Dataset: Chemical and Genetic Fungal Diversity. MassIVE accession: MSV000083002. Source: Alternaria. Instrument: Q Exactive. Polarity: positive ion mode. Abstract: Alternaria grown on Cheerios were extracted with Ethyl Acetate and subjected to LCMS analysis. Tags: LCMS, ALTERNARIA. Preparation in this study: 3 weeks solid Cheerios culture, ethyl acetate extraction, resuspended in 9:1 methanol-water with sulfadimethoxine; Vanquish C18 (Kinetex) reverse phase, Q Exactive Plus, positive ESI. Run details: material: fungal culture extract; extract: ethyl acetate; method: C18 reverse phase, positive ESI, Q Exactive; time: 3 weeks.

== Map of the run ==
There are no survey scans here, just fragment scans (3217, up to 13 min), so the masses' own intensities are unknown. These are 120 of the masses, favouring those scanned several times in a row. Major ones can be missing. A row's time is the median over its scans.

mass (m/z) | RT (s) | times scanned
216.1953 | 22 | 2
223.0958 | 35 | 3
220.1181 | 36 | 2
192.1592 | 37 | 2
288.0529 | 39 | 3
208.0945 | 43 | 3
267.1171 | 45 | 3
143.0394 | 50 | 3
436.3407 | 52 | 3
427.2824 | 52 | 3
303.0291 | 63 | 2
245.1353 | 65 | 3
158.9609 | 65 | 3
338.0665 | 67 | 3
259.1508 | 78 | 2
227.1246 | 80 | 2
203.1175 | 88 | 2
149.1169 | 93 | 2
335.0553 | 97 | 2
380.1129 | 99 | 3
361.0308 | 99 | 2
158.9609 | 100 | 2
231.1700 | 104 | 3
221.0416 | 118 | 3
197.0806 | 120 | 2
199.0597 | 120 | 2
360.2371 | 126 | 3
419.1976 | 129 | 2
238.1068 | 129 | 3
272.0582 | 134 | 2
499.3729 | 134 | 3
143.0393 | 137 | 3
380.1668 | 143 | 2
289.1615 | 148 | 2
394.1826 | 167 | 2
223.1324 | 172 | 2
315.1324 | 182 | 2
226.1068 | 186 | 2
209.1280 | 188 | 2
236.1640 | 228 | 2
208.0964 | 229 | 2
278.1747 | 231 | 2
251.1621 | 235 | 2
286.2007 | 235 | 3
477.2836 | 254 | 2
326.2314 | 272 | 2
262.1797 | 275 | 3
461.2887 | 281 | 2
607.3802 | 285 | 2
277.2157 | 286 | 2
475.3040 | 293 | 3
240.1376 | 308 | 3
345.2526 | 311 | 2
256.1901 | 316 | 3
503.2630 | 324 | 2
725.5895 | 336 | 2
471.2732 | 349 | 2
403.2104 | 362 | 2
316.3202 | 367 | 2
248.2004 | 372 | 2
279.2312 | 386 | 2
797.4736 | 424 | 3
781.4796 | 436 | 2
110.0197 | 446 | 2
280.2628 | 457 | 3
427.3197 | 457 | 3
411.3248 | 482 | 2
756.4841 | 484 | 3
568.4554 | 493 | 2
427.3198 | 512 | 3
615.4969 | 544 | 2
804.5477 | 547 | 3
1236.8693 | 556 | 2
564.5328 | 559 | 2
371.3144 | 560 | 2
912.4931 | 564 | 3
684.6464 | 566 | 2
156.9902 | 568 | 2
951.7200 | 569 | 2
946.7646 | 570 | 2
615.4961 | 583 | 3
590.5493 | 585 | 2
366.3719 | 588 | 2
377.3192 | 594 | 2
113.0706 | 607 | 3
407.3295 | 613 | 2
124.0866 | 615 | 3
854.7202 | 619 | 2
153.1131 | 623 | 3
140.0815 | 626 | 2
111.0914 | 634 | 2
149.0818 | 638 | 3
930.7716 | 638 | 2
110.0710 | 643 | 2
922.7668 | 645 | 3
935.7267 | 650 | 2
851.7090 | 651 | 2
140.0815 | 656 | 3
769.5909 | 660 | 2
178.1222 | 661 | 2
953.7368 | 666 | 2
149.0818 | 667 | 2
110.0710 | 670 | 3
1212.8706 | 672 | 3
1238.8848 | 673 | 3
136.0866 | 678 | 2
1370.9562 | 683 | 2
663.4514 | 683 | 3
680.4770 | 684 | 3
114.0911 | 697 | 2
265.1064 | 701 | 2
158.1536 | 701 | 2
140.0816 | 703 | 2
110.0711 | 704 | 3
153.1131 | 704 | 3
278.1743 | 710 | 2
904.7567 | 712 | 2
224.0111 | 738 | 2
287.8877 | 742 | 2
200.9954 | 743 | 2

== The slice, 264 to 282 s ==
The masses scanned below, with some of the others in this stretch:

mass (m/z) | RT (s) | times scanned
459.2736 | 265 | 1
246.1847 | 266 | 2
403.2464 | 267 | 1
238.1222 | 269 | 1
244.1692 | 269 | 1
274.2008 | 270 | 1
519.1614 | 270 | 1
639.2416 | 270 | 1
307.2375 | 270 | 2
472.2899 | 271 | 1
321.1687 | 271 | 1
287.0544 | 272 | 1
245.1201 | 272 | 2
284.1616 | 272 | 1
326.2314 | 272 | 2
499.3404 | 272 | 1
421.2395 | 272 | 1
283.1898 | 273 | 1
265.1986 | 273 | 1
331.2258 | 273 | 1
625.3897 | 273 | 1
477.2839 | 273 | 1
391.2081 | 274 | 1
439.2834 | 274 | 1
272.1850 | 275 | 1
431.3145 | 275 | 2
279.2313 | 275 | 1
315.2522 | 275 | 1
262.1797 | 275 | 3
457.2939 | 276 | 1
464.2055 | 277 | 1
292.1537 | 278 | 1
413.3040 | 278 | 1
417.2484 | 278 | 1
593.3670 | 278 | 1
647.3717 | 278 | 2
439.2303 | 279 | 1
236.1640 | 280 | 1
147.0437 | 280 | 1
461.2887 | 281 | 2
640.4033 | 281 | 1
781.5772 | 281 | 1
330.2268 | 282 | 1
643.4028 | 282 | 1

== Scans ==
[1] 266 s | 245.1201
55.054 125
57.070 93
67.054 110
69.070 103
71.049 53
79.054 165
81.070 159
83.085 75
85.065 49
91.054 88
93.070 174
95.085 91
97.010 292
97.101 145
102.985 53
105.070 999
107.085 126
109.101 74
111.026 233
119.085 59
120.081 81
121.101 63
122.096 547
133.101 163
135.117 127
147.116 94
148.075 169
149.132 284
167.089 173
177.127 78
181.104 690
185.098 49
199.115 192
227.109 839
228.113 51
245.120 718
Best ion formula, uncertain: C12H21O3S+.
Peak formulas, by exact mass:
m/z 55.054 C4H7+
m/z 57.070 C4H9+
m/z 67.054 C5H7+
m/z 69.070 C5H9+
m/z 71.049 C4H7O+
m/z 79.054 C6H7+
m/z 81.070 C6H9+
m/z 83.085 C6H11+
m/z 85.065 C5H9O+
m/z 91.054 C7H7+
m/z 93.070 C7H9+
m/z 95.085 C7H11+
m/z 97.010 C5H5S+
m/z 97.101 C7H13+
m/z 102.985 C3H3O2S+
m/z 105.070 C8H9+
m/z 107.085 C8H11+
m/z 109.101 C8H13+
m/z 111.026 C6H7S+
m/z 119.085 C9H11+
m/z 133.101 C10H13+
m/z 135.117 C10H15+
m/z 147.116 C11H15+
m/z 149.132 C11H17+ (loss of CH4O3S)
m/z 167.089 C10H15S+ (loss of C2H6O3)
m/z 177.127 C12H17O+
m/z 181.104 C11H17S+ (loss of CH2O2 + H2O)
m/z 185.098 C10H17OS+ (loss of C2H4O2)
m/z 199.115 C11H19OS+ (loss of CH2O2)
m/z 227.109 C12H19O2S+ (loss of H2O)
m/z 245.120 precursor

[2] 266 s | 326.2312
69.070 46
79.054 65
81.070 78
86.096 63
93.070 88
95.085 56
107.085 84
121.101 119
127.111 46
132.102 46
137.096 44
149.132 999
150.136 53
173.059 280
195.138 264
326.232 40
Ion formula C18H32NO4+; adduct and structure open.
Peak formulas, by exact mass:
m/z 69.070 C5H9+
m/z 79.054 C6H7+
m/z 81.070 C6H9+
m/z 86.096 C5H12N+
m/z 93.070 C7H9+
m/z 95.085 C7H11+
m/z 107.085 C8H11+
m/z 127.111 C8H15O+
m/z 132.102 C6H14NO2+
m/z 137.096 C9H13O+
m/z 149.132 C11H17+
m/z 173.059 C11H9O2+
m/z 195.138 C12H19O2+
m/z 326.232 precursor

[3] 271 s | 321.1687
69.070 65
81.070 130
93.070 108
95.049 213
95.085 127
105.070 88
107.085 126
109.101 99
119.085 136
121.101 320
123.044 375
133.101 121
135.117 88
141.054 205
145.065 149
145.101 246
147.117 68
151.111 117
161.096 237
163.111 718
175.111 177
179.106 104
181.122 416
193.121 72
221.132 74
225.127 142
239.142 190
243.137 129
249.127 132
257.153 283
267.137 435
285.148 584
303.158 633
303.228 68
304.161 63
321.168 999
Likely formula C18H24O5 ([M+H]+, ion C18H25O5+).
Structure candidates for C18H24O5 [M+H]+, most likely first:
CC12CCC3C(CCC4(O)C(O)C(=O)C=CC34O)C1CCC2=O (0.04)
Tricycloalternarene L, CC(CCC(=O)O)C1=CCC2(C)OC3=C(CC12)C(=O)CCC3O (0.03)
Tricycloalternarene a, CC(CCC(=O)O)C1=CCC2(C)OC3=C(CC12)C(=O)C(O)CC3 (0.03)
other (0.90)
Peak formulas, by exact mass:
m/z 69.070 C5H9+
m/z 81.070 C6H9+
m/z 93.070 C7H9+
m/z 95.049 C6H7O+
m/z 95.085 C7H11+
m/z 105.070 C8H9+
m/z 107.085 C8H11+
m/z 109.101 C8H13+
m/z 119.085 C9H11+
m/z 123.044 C7H7O2+
m/z 133.101 C10H13+
m/z 135.117 C10H15+
m/z 141.054 C7H9O3+
m/z 145.065 C10H9O+
m/z 145.101 C11H13+
m/z 147.117 C11H15+
m/z 151.111 C10H15O+
m/z 161.096 C11H13O+
m/z 163.111 C11H15O+
m/z 175.111 C12H15O+
m/z 179.106 C11H15O2+
m/z 181.122 C11H17O2+
m/z 193.121 C12H17O2+
m/z 221.132 C17H17+
m/z 225.127 C16H17O+
m/z 239.142 C17H19O+
m/z 243.137 C16H19O2+ (loss of C2H6O3)
m/z 249.127 C18H17O+
m/z 257.153 C17H21O2+ (loss of CH2O2 + H2O)
m/z 267.137 C18H19O2+ (loss of 3 H2O)
m/z 285.148 C18H21O3+ (loss of 2 H2O)
m/z 303.158 C18H23O4+ (loss of H2O)
m/z 321.168 precursor

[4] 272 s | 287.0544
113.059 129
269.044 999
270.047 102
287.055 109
Best ion formula, uncertain: C15H11O6+.
Peak formulas, by exact mass:
m/z 269.044 C15H9O5+ (loss of H2O)
m/z 287.055 precursor

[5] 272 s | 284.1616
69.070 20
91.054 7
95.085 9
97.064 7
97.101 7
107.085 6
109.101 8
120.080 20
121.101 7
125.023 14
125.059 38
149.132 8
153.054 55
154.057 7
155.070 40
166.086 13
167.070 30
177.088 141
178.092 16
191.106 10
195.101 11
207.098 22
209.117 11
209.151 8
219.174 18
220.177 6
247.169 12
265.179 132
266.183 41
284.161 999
Best ion formula, uncertain: C16H23NNaO2+.
Peak formulas, by exact mass:
m/z 69.070 C5H9+
m/z 91.054 C7H7+
m/z 95.085 C7H11+
m/z 97.064 C6H9O+
m/z 97.101 C7H13+
m/z 107.085 C8H11+
m/z 109.101 C8H13+
m/z 120.080 C8H10N+
m/z 125.059 C7H9O2+
m/z 149.132 C11H17+
m/z 153.054 C9H8NNa+•
m/z 155.070 C9H10NNa+•
m/z 166.086 C9H12NO2+
m/z 167.070 C10H10NNa+•
m/z 177.088 C9H14NaO2+
m/z 191.106 C12H15O2+ (loss of C4H8NNa)
m/z 219.174 C15H23O+ (loss of CNNaO)
m/z 247.169 C16H23O2+ (loss of NNa)
m/z 284.161 precursor

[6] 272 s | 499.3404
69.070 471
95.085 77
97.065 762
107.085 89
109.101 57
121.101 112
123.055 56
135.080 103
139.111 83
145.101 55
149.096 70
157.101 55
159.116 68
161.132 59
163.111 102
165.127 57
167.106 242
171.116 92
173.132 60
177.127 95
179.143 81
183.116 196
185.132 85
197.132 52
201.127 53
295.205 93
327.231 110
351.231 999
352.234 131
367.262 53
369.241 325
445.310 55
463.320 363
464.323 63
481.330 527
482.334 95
Ion formula C31H47O5+; adduct and structure open.
Peak formulas, by exact mass:
m/z 69.070 C5H9+
m/z 95.085 C7H11+
m/z 97.065 C6H9O+
m/z 107.085 C8H11+
m/z 109.101 C8H13+
m/z 135.080 C9H11O+
m/z 139.111 C9H15O+
m/z 145.101 C11H13+
m/z 149.096 C10H13O+
m/z 157.101 C12H13+
m/z 159.116 C12H15+
m/z 161.132 C12H17+
m/z 163.111 C11H15O+
m/z 165.127 C11H17O+
m/z 167.106 C10H15O2+
m/z 171.116 C13H15+
m/z 173.132 C13H17+
m/z 177.127 C12H17O+
m/z 179.143 C12H19O+
m/z 183.116 C14H15+
m/z 185.132 C14H17+
m/z 197.132 C15H17+
m/z 201.127 C14H17O+
m/z 295.205 C21H27O+
m/z 327.231 C22H31O2+
m/z 351.231 C24H31O2+
m/z 367.262 C25H35O2+
m/z 369.241 C24H33O3+
m/z 445.310 C31H41O2+ (loss of 3 H2O)
m/z 463.320 C31H43O3+ (loss of 2 H2O)
m/z 481.330 C31H45O4+ (loss of H2O)

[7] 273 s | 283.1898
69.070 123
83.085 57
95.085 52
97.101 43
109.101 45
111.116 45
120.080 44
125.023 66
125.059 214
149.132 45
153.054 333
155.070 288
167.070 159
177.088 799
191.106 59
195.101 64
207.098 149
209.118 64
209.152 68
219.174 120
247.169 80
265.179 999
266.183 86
Likely formula C16H26O4 ([M+H]+, ion C16H27O4+).
Peak formulas, by exact mass:
m/z 69.070 C5H9+
m/z 83.085 C6H11+
m/z 95.085 C7H11+
m/z 97.101 C7H13+
m/z 109.101 C8H13+
m/z 111.116 C8H15+
m/z 125.023 C6H5O3+
m/z 125.059 C7H9O2+
m/z 149.132 C11H17+
m/z 153.054 C8H9O3+
m/z 155.070 C8H11O3+
m/z 167.070 C9H11O3+
m/z 195.101 C11H15O3+ (loss of C5H12O)
m/z 209.118 C12H17O3+ (loss of C4H10O)
m/z 219.174 C15H23O+ (loss of CH2O2 + H2O)
m/z 247.169 C16H23O2+ (loss of 2 H2O)
m/z 265.179 C16H25O3+ (loss of H2O)

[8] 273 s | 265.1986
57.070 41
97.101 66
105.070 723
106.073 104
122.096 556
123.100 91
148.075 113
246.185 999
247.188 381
Low-mass fragments fit 105.070 C8H9+, 97.101 C7H13+.

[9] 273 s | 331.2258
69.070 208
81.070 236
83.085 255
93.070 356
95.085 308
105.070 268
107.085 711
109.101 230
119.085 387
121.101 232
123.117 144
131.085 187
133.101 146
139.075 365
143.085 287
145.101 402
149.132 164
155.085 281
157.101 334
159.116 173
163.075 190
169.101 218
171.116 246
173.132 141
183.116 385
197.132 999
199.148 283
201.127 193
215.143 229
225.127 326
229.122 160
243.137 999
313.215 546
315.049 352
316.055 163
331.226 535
Ion formula C21H31O3+; adduct and structure open.
Peak formulas, by exact mass:
m/z 69.070 C5H9+
m/z 81.070 C6H9+
m/z 83.085 C6H11+
m/z 93.070 C7H9+
m/z 95.085 C7H11+
m/z 105.070 C8H9+
m/z 107.085 C8H11+
m/z 109.101 C8H13+
m/z 119.085 C9H11+
m/z 123.117 C9H15+
m/z 131.085 C10H11+
m/z 133.101 C10H13+
m/z 139.075 C8H11O2+
m/z 143.085 C11H11+
m/z 145.101 C11H13+
m/z 149.132 C11H17+
m/z 155.085 C12H11+
m/z 157.101 C12H13+
m/z 159.116 C12H15+
m/z 163.075 C10H11O2+
m/z 169.101 C13H13+
m/z 171.116 C13H15+
m/z 173.132 C13H17+
m/z 183.116 C14H15+
m/z 197.132 C15H17+
m/z 199.148 C15H19+
m/z 201.127 C14H17O+
m/z 215.143 C15H19O+
m/z 229.122 C15H17O2+
m/z 243.137 C16H19O2+ (loss of C5H12O)
m/z 313.215 C21H29O2+ (loss of H2O)
m/z 331.226 precursor

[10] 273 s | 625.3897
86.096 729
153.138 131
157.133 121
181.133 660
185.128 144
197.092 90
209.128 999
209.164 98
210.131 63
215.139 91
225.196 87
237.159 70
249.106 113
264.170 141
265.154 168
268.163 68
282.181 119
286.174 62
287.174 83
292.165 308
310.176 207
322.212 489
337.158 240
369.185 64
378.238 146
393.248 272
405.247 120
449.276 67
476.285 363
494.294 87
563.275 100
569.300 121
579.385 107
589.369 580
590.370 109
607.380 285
Likely formula C30H52N6O8 ([M+H]+, ion C30H53N6O8+).
Peak formulas, by exact mass:
m/z 86.096 C5H12N+
m/z 153.138 C9H17N2+
m/z 157.133 C8H17N2O+
m/z 181.133 C10H17N2O+
m/z 185.128 C9H17N2O2+
m/z 197.092 C9H13N2O3+
m/z 209.128 C11H17N2O2+
m/z 209.164 C12H21N2O+
m/z 215.139 C10H19N2O3+
m/z 225.196 C13H25N2O+
m/z 237.159 C13H21N2O2+
m/z 264.170 C14H22N3O2+
m/z 265.154 C14H21N2O3+
m/z 282.181 C14H24N3O3+
m/z 287.174 C17H23N2O2+
m/z 292.165 C15H22N3O3+
m/z 310.176 C15H24N3O4+
m/z 322.212 C17H28N3O3+
m/z 337.158 C25H21O+
m/z 378.238 C20H32N3O4+
m/z 405.247 C20H37O8+
m/z 476.285 C24H38N5O5+
m/z 579.385 C29H51N6O6+ (loss of CH2O2)
m/z 589.369 C30H49N6O6+ (loss of 2 H2O)
m/z 607.380 C30H51N6O7+ (loss of H2O)

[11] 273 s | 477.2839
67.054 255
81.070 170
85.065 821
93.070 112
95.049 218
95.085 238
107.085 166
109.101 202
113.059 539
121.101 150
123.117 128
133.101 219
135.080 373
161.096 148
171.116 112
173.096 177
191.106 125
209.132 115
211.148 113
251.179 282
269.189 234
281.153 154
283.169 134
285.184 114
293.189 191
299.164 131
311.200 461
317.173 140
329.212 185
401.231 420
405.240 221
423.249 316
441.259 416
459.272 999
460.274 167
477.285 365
Likely formula C27H40O7 ([M+H]+, ion C27H41O7+).
Peak formulas, by exact mass:
m/z 67.054 C5H7+
m/z 81.070 C6H9+
m/z 85.065 C5H9O+
m/z 93.070 C7H9+
m/z 95.049 C6H7O+
m/z 95.085 C7H11+
m/z 107.085 C8H11+
m/z 109.101 C8H13+
m/z 113.059 C6H9O2+
m/z 123.117 C9H15+
m/z 133.101 C10H13+
m/z 135.080 C9H11O+
m/z 161.096 C11H13O+
m/z 171.116 C13H15+
m/z 173.096 C12H13O+
m/z 191.106 C12H15O2+
m/z 209.132 C16H17+
m/z 211.148 C16H19+
m/z 251.179 C19H23+
m/z 269.189 C19H25O+
m/z 283.169 C19H23O2+
m/z 285.184 C19H25O2+
m/z 299.164 C19H23O3+
m/z 311.200 C21H27O2+
m/z 317.173 C19H25O4+
m/z 329.212 C21H29O3+
m/z 401.231 C24H33O5+ (loss of C3H8O2)
m/z 459.272 C27H39O6+ (loss of H2O)
m/z 477.285 precursor

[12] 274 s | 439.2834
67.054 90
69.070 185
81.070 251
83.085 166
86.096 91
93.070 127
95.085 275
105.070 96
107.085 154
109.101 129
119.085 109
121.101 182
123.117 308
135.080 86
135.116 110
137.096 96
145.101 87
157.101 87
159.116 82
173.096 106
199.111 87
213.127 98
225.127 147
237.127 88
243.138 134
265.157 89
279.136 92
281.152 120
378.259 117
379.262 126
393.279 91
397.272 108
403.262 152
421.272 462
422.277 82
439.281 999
Level 4: C28H39O4+.
Peak formulas, by exact mass:
m/z 67.054 C5H7+
m/z 69.070 C5H9+
m/z 81.070 C6H9+
m/z 83.085 C6H11+
m/z 93.070 C7H9+
m/z 95.085 C7H11+
m/z 105.070 C8H9+
m/z 107.085 C8H11+
m/z 109.101 C8H13+
m/z 119.085 C9H11+
m/z 123.117 C9H15+
m/z 135.080 C9H11O+
m/z 135.116 C10H15+
m/z 137.096 C9H13O+
m/z 145.101 C11H13+
m/z 157.101 C12H13+
m/z 159.116 C12H15+
m/z 173.096 C12H13O+
m/z 199.111 C14H15O+
m/z 213.127 C15H17O+
m/z 225.127 C16H17O+
m/z 237.127 C17H17O+
m/z 243.138 C16H19O2+
m/z 265.157 C19H21O+
m/z 379.262 C26H35O2+ (loss of C2H4O2)
m/z 393.279 C27H37O2+ (loss of CH2O2)
m/z 397.272 C26H37O3+ (loss of C2H2O)
m/z 403.262 C28H35O2+ (loss of 2 H2O)
m/z 421.272 C28H37O3+ (loss of H2O)
m/z 439.281 precursor

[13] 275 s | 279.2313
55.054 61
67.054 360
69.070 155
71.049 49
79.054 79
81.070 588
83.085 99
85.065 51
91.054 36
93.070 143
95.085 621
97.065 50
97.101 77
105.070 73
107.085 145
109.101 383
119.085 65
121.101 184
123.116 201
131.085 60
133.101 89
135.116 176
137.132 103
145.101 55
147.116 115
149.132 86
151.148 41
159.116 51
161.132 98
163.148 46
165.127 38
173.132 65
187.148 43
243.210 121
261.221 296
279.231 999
Ion formula C18H31O2+; adduct and structure open. Class: Fatty Acyls.
Peak formulas, by exact mass:
m/z 55.054 C4H7+
m/z 67.054 C5H7+
m/z 69.070 C5H9+
m/z 71.049 C4H7O+
m/z 79.054 C6H7+
m/z 81.070 C6H9+
m/z 83.085 C6H11+
m/z 85.065 C5H9O+
m/z 91.054 C7H7+
m/z 93.070 C7H9+
m/z 95.085 C7H11+
m/z 97.065 C6H9O+
m/z 97.101 C7H13+
m/z 105.070 C8H9+
m/z 107.085 C8H11+
m/z 109.101 C8H13+
m/z 119.085 C9H11+
m/z 123.116 C9H15+
m/z 131.085 C10H11+
m/z 133.101 C10H13+
m/z 135.116 C10H15+
m/z 137.132 C10H17+
m/z 145.101 C11H13+
m/z 147.116 C11H15+
m/z 149.132 C11H17+
m/z 151.148 C11H19+
m/z 161.132 C12H17+
m/z 163.148 C12H19+
m/z 165.127 C11H17O+
m/z 243.210 C18H27+ (loss of 2 H2O)
m/z 261.221 C18H29O+ (loss of H2O)
m/z 279.231 precursor

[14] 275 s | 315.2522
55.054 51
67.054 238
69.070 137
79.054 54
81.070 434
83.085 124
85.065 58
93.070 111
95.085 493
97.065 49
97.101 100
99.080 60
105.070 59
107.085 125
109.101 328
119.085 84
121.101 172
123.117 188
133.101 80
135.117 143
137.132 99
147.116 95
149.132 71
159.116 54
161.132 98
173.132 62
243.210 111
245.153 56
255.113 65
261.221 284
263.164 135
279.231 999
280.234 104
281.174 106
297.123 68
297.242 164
A weak lead: FA 18:1;O2, C18H34O4, [M+H]+.
Peak formulas, by exact mass:
m/z 55.054 C4H7+
m/z 67.054 C5H7+
m/z 69.070 C5H9+
m/z 79.054 C6H7+
m/z 81.070 C6H9+
m/z 83.085 C6H11+
m/z 85.065 C5H9O+
m/z 93.070 C7H9+
m/z 95.085 C7H11+
m/z 97.065 C6H9O+
m/z 97.101 C7H13+
m/z 99.080 C6H11O+
m/z 105.070 C8H9+
m/z 107.085 C8H11+
m/z 109.101 C8H13+
m/z 119.085 C9H11+
m/z 123.117 C9H15+
m/z 133.101 C10H13+
m/z 135.117 C10H15+
m/z 137.132 C10H17+
m/z 147.116 C11H15+
m/z 149.132 C11H17+
m/z 159.116 C12H15+
m/z 161.132 C12H17+
m/z 173.132 C13H17+
m/z 243.210 C18H27+
m/z 261.221 C18H29O+ (loss of 3 H2O)
m/z 279.231 C18H31O2+ (loss of 2 H2O)
m/z 297.242 C18H33O3+ (loss of H2O)

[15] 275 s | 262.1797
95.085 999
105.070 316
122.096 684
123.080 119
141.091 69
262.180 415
Ion formula C16H24NO2+; adduct and structure open.
Peak formulas, by exact mass:
m/z 95.085 C7H11+
m/z 105.070 C8H9+
m/z 122.096 C8H12N+
m/z 123.080 C8H11O+
m/z 141.091 C8H13O2+
m/z 262.180 precursor

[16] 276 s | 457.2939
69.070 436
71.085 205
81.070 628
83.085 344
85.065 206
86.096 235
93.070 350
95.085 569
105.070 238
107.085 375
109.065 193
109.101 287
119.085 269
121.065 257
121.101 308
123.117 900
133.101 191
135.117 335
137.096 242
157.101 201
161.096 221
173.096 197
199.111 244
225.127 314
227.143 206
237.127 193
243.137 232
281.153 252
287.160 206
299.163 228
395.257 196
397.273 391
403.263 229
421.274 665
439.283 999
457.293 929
Level 4: C28H41O5+.
Peak formulas, by exact mass:
m/z 69.070 C5H9+
m/z 71.085 C5H11+
m/z 81.070 C6H9+
m/z 83.085 C6H11+
m/z 85.065 C5H9O+
m/z 93.070 C7H9+
m/z 95.085 C7H11+
m/z 105.070 C8H9+
m/z 107.085 C8H11+
m/z 109.065 C7H9O+
m/z 109.101 C8H13+
m/z 119.085 C9H11+
m/z 121.065 C8H9O+
m/z 123.117 C9H15+
m/z 133.101 C10H13+
m/z 135.117 C10H15+
m/z 137.096 C9H13O+
m/z 157.101 C12H13+
m/z 161.096 C11H13O+
m/z 173.096 C12H13O+
m/z 199.111 C14H15O+
m/z 225.127 C16H17O+
m/z 227.143 C16H19O+
m/z 237.127 C17H17O+
m/z 243.137 C16H19O2+
m/z 281.153 C19H21O2+
m/z 299.163 C19H23O3+
m/z 395.257 C26H35O3+ (loss of C2H6O2)
m/z 397.273 C26H37O3+ (loss of C2H4O2)
m/z 403.263 C28H35O2+ (loss of 3 H2O)
m/z 421.274 C28H37O3+ (loss of 2 H2O)
m/z 439.283 C28H39O4+ (loss of H2O)
m/z 457.293 precursor

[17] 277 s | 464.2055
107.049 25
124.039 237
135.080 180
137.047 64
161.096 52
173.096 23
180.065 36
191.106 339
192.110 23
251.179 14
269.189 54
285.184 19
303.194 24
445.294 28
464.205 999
Precursor ion composition C27H30NO6+; no structure assigned.
Peak formulas, by exact mass:
m/z 107.049 C7H7O+
m/z 124.039 C6H6NO2+
m/z 135.080 C9H11O+
m/z 137.047 C7H7NO2+•
m/z 161.096 C11H13O+
m/z 173.096 C12H13O+
m/z 180.065 C9H10NO3+
m/z 191.106 C12H15O2+
m/z 251.179 C19H23+
m/z 269.189 C19H25O+
m/z 285.184 C19H25O2+
m/z 464.205 precursor

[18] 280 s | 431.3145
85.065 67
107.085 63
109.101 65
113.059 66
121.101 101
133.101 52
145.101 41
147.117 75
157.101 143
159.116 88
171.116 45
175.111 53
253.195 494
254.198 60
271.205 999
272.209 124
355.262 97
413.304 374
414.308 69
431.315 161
Level 3: related to the [M+H]+ ion of diosgenin, CC1CCC2(OC1)OC1CC3C4CC=C5CC(O)CCC5(C)C4CCC3(C)C1C2C, with +O (+15.9949 Da). Likely C27H42O4, observed as [M+H]+. Likely change: an extra oxygen (hydroxylated or oxidized form). The link is tentative.
Peak formulas, by exact mass:
m/z 107.085 C8H11+
m/z 109.101 C8H13+
m/z 133.101 C10H13+
m/z 145.101 C11H13+
m/z 147.117 C11H15+
m/z 157.101 C12H13+
m/z 159.116 C12H15+
m/z 171.116 C13H15+
m/z 175.111 C12H15O+
m/z 253.195 C19H25+
m/z 271.205 C19H27O+
m/z 431.315 precursor

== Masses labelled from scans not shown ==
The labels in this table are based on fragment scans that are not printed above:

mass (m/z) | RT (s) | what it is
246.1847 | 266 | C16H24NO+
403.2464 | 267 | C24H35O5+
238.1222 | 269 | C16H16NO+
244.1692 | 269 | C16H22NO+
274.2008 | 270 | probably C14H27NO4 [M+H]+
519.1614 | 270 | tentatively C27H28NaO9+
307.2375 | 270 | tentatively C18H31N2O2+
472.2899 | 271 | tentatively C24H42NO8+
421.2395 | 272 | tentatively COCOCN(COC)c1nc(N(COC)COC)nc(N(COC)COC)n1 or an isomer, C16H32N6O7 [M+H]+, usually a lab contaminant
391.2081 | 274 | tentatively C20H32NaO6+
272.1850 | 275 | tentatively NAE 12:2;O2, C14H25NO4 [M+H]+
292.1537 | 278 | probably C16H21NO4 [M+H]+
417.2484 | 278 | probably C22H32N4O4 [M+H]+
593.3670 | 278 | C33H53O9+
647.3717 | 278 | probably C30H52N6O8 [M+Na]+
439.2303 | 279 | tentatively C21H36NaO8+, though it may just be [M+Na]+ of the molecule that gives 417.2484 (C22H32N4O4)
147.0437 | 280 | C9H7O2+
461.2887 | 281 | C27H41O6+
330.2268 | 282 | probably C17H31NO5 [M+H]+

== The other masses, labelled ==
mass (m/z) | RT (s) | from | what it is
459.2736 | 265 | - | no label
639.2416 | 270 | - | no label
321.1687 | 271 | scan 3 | probably C18H24O5 [M+H]+
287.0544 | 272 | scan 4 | tentatively C15H11O6+
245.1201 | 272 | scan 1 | tentatively C12H21O3S+
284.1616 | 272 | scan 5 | tentatively C16H23NNaO2+
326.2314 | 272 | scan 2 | C18H32NO4+
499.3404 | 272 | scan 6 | C31H47O5+
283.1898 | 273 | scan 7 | probably C16H26O4 [M+H]+
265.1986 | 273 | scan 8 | no label
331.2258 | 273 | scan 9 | C21H31O3+
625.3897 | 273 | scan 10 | probably C30H52N6O8 [M+H]+
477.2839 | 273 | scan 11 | probably C27H40O7 [M+H]+
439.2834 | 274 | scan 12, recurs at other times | C28H39O4+ (perhaps background, or a peak's tail)
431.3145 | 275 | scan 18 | probably C27H42O4 [M+H]+
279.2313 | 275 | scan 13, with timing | probably [M+H-2H2O]+ of the molecule that gives 315.2522 (tentatively FA 18:1;O2)
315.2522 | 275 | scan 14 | tentatively FA 18:1;O2, C18H34O4 [M+H]+
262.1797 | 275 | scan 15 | C16H24NO2+
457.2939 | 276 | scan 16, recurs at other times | C28H41O5+ (perhaps background, or a peak's tail)
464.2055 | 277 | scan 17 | C27H30NO6+
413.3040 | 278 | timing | probably [M+H-H2O]+ of the molecule that gives 431.3145 (C27H42O4)
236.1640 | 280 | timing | probably [M+H-2H2O]+ of the molecule that gives 272.1850 (tentatively NAE 12:2;O2)
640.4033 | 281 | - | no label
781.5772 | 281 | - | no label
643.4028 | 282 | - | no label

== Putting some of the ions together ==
- At 275 s, 2 masses probably come from one molecule, tentatively NAE 12:2;O2 (C14H25NO4): 272.1850 [M+H]+ and 236.1640 [M+H-2H2O]+.
- At 275 s, 2 masses probably come from one molecule, C27H42O4: 431.3145 [M+H]+ and 413.3040 [M+H-H2O]+.
- At 275 s, 2 masses probably come from one molecule, tentatively FA 18:1;O2 (C18H34O4): 315.2522 [M+H]+ and 279.2313 [M+H-2H2O]+.